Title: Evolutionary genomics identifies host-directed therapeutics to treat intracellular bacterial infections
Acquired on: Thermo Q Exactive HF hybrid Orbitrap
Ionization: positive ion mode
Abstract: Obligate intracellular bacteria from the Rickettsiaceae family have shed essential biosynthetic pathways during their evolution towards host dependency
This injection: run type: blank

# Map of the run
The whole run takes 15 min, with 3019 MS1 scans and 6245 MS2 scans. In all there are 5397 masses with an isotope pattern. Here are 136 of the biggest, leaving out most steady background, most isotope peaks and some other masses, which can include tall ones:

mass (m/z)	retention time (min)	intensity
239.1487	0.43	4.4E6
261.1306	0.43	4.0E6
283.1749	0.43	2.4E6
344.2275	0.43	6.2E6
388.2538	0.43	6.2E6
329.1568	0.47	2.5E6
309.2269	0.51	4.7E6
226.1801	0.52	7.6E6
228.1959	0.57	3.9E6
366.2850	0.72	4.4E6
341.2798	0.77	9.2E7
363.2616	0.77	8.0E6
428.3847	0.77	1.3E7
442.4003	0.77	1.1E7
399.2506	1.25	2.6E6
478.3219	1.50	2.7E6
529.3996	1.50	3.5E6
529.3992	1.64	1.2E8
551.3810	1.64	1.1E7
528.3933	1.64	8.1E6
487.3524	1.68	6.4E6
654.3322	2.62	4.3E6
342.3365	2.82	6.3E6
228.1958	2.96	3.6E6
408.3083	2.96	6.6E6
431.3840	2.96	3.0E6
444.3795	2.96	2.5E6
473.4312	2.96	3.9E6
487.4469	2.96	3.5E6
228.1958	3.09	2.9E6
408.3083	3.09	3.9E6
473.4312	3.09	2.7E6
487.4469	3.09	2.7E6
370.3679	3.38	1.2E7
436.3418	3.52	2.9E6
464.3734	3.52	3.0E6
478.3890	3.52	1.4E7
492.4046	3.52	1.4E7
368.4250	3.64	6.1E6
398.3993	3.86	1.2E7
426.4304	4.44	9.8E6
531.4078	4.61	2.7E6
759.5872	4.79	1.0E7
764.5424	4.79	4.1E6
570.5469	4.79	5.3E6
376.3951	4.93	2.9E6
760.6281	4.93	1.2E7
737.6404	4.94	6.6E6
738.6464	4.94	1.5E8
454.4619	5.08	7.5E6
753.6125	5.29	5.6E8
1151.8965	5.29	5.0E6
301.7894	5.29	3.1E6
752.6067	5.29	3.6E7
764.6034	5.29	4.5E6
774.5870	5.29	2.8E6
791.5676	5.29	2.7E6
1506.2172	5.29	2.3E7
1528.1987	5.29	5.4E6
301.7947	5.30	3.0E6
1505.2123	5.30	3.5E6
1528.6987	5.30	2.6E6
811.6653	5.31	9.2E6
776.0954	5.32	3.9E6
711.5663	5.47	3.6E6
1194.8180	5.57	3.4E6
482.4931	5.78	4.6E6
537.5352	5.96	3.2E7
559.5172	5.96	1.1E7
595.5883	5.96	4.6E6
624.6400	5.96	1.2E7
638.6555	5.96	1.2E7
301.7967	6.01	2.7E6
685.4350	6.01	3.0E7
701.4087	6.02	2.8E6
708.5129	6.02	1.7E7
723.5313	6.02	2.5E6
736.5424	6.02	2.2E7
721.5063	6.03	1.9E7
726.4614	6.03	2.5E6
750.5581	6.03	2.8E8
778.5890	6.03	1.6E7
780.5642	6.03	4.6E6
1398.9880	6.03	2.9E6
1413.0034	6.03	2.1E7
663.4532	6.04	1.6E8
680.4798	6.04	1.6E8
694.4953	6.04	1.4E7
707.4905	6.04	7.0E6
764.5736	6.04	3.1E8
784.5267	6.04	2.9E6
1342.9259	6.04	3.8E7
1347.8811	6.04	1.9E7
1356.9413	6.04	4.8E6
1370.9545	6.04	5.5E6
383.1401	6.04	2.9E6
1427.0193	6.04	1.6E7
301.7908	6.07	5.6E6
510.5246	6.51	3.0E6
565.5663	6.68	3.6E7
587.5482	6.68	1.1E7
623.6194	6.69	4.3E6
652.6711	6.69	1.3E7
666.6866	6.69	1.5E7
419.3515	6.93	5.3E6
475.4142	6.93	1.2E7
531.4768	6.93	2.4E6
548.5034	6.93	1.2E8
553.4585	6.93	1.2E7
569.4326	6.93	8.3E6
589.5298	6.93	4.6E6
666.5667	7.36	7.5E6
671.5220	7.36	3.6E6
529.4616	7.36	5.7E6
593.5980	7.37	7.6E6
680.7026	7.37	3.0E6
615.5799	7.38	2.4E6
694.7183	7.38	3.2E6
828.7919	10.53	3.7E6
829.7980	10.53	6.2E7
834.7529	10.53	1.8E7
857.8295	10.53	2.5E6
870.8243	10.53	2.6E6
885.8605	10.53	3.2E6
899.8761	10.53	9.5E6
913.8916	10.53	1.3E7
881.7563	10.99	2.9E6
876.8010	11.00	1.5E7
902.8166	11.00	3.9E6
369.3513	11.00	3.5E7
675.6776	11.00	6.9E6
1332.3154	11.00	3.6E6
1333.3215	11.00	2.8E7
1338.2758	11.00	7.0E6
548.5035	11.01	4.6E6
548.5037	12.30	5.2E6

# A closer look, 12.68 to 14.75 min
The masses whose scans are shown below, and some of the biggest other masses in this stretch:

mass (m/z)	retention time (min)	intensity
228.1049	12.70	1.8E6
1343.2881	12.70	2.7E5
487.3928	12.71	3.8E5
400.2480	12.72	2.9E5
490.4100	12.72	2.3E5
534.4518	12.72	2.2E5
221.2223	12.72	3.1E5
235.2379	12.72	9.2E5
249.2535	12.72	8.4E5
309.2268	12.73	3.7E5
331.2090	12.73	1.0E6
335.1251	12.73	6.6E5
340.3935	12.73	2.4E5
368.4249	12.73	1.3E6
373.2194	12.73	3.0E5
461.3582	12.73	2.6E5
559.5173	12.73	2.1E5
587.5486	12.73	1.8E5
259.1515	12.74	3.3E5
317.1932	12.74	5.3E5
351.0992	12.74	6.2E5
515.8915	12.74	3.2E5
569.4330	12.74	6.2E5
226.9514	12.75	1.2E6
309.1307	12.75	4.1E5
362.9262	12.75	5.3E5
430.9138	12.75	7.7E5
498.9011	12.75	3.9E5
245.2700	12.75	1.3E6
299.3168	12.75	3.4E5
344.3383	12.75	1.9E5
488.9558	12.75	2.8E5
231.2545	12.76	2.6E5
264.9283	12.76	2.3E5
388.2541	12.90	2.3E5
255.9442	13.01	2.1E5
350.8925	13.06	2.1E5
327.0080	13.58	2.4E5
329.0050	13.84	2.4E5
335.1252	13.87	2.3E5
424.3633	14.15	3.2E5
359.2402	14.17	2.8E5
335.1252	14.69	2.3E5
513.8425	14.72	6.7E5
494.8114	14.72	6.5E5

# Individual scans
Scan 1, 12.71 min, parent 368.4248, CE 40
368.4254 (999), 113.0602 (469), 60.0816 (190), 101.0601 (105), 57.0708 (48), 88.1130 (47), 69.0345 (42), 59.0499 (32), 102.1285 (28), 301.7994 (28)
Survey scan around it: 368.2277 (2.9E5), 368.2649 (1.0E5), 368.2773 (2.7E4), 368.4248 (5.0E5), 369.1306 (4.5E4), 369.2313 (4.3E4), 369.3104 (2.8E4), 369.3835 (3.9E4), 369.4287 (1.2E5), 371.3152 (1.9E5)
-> Best ion formula, uncertain: C25H54N+.

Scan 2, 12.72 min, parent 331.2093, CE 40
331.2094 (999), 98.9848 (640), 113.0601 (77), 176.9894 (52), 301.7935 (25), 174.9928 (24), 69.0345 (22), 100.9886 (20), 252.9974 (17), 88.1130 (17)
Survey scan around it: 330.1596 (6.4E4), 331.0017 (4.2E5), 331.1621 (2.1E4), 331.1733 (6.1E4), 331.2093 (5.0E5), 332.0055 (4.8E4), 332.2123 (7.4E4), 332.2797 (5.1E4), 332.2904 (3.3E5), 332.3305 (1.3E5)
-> Ion C15H32NaO6+, likely [M+Na]+ of C15H32O6; structure open. This ion alone may not settle the call.

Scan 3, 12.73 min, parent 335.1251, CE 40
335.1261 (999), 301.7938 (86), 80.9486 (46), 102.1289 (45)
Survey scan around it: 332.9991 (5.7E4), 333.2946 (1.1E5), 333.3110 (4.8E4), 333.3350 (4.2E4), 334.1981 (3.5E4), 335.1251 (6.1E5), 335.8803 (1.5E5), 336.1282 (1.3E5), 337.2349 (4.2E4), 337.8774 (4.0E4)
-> Best ion formula, uncertain: C19H20NaO4+. This ion alone may not settle the call.

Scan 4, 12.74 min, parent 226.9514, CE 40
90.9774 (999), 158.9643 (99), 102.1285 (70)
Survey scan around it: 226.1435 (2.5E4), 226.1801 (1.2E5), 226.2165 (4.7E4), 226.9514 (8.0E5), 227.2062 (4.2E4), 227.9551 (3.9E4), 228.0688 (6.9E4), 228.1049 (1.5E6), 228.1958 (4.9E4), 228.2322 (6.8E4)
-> Reads as salt cluster ion.

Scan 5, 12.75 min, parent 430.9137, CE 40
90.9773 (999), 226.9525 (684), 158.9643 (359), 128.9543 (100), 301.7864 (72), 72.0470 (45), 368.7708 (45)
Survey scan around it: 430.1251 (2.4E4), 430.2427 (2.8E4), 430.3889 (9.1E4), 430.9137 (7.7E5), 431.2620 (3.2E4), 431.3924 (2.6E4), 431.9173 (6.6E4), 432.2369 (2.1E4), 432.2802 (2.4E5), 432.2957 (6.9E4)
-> Reads as salt cluster ion.

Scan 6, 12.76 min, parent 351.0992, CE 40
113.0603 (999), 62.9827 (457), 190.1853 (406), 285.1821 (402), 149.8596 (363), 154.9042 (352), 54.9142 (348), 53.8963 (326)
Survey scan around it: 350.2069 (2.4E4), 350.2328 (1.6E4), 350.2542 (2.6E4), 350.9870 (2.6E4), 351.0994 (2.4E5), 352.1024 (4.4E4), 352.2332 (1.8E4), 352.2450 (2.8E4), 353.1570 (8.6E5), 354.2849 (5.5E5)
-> Ion formula C19H20KO4+; adduct and structure open. This ion alone may not settle the call. Some main peaks are unassigned, so the spectrum may be mixed.

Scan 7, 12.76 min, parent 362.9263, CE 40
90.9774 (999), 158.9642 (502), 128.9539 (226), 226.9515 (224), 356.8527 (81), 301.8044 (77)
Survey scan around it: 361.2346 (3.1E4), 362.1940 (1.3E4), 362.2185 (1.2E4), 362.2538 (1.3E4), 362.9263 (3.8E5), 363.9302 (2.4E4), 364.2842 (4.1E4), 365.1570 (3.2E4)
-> Reads as salt cluster ion.

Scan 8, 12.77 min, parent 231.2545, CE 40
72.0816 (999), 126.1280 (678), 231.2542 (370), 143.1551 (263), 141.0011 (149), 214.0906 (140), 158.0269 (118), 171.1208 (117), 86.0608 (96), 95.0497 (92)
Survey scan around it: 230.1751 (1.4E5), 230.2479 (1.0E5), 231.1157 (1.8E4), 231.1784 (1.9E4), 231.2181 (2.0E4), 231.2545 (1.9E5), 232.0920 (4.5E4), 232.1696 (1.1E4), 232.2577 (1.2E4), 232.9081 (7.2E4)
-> Fragments with one fitting formula: 143.1551 C8H19N2+, 72.0816 C4H10N+. Candidate ion formulas, none certain: C12H31N4+, score 0.28.

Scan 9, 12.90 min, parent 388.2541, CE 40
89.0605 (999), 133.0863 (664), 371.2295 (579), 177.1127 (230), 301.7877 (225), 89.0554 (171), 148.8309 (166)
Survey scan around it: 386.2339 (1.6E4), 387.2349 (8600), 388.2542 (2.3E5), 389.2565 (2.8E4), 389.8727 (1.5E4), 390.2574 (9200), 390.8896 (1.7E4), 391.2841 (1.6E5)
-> Neutral losses: NH3 to 371.2295. Fragment formulas: 371.2295 C16H35O9+, 177.1127 C8H17O4+, 133.0863 C6H13O3+, 89.0605 C4H9O2+. Likely Octaethylene glycol, OCCOCCOCCOCCOCCOCCOCCOCCO (C16H34O9, [M+NH4]+). Class: Organooxygen compounds.
Possible structures for C16H34O9 [M+NH4]+ (probability):
- Octaethylene glycol, OCCOCCOCCOCCOCCOCCOCCOCCO: 0.89
- something else: 0.11

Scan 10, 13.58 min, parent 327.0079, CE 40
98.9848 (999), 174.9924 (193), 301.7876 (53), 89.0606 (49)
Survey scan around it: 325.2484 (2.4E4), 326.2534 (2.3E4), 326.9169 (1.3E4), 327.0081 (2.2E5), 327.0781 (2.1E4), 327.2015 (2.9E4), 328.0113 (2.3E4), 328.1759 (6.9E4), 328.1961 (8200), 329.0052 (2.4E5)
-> Ion formula C9H19Cl3O4P+; adduct and structure open.

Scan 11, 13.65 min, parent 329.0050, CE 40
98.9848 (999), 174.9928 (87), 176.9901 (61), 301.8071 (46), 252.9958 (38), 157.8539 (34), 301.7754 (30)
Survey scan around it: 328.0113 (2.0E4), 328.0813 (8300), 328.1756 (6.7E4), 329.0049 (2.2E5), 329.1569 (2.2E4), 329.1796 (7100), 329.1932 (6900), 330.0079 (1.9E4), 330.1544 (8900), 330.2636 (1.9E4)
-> Best ion formula, uncertain: C9H19Cl3O4P+. Class: Organic phosphoric acids and derivatives. What was isolated is the M+2 isotope of that ion.

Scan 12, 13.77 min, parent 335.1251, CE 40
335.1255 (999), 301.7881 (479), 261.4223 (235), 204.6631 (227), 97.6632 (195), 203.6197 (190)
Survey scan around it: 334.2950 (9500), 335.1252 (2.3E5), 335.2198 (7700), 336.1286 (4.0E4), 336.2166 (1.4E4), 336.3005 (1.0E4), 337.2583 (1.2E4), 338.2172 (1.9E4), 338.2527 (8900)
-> Ion formula C19H20NaO4+; adduct and structure open. This ion alone may not settle the call. Some main peaks are unassigned, so the spectrum may be mixed.

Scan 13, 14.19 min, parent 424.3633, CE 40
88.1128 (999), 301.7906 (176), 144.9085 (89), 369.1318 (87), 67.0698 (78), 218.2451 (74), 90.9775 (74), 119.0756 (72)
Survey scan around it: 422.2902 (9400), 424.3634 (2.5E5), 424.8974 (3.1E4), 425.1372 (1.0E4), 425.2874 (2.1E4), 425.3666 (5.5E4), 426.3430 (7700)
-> Ion formula C22H50NO6+; adduct and structure open. A better scan would help confirm this.

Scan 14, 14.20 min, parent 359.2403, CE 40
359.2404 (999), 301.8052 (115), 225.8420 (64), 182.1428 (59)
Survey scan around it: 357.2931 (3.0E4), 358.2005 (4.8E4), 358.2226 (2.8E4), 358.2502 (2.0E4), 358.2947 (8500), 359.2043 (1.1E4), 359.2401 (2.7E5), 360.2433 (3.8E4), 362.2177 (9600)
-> Ion formula C17H36NaO6+; adduct and structure open. This ion alone may not settle the call.

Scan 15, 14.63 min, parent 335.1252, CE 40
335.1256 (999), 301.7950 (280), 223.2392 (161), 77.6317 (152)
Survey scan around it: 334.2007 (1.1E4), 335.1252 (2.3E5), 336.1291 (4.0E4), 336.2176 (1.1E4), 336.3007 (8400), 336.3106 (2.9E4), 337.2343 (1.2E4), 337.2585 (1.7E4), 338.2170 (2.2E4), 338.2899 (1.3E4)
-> Ion formula C19H20NaO4+; adduct and structure open. This ion alone may not settle the call.

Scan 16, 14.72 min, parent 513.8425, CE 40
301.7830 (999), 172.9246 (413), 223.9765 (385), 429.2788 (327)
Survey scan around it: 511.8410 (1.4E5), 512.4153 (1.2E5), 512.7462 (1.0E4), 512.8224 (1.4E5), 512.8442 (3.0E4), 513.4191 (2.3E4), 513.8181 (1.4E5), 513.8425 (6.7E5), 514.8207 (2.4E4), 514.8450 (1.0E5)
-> Reads as inorganic or metal-containing ion.

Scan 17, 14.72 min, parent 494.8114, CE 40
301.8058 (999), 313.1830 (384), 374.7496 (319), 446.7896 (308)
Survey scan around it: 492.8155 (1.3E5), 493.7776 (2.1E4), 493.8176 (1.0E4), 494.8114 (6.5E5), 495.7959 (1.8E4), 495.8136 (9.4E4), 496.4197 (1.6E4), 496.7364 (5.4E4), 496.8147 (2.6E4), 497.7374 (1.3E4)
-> Reads as inorganic or metal-containing ion.

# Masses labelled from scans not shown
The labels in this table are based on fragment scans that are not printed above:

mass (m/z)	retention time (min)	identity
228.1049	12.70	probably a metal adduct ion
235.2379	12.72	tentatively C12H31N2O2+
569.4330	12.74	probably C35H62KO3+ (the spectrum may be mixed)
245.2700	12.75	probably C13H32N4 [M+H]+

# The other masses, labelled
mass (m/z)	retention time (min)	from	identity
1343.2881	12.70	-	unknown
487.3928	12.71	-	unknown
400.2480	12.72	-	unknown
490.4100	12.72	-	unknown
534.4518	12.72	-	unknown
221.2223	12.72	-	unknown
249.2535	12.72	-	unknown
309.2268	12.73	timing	probably [M+H]+ of the molecule that gives 331.2090 (C15H32O6)
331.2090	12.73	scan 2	probably C15H32O6 [M+Na]+
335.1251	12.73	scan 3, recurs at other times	tentatively C19H20NaO4+ (perhaps background, or a peak's tail)
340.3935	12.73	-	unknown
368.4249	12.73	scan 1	tentatively C25H54N+
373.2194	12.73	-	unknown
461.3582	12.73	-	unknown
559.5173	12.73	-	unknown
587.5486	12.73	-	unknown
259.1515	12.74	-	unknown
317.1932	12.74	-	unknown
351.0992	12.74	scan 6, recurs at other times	probably C19H20KO4+ (the spectrum may be mixed) (perhaps background, or a peak's tail)
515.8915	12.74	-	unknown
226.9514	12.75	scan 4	probably a salt cluster ion
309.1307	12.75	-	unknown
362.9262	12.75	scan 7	probably a salt cluster ion
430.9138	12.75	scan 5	probably a salt cluster ion
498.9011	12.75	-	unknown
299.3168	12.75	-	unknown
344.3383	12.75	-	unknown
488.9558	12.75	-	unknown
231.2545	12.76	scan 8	unknown
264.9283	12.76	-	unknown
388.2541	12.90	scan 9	likely Octaethylene glycol, C16H34O9 [M+NH4]+, usually a lab contaminant
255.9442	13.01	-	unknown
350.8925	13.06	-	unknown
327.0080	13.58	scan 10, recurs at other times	probably C9H19Cl3O4P+ (perhaps background, or a peak's tail)
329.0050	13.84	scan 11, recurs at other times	perhaps an isotope peak of C9H19Cl3O4P+ (perhaps background, or a peak's tail)
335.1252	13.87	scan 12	probably C19H20NaO4+ (the spectrum may be mixed)
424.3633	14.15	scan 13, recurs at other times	probably C22H50NO6+ (perhaps background, or a peak's tail)
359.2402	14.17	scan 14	probably C17H36NaO6+
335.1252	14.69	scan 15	probably C19H20NaO4+
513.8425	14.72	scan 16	probably an inorganic or metal-containing ion
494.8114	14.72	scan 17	probably an inorganic or metal-containing ion

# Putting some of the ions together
- At 12.73 min, 2 masses probably come from one molecule, C15H32O6: 331.2090 [M+Na]+ and 309.2268 [M+H]+.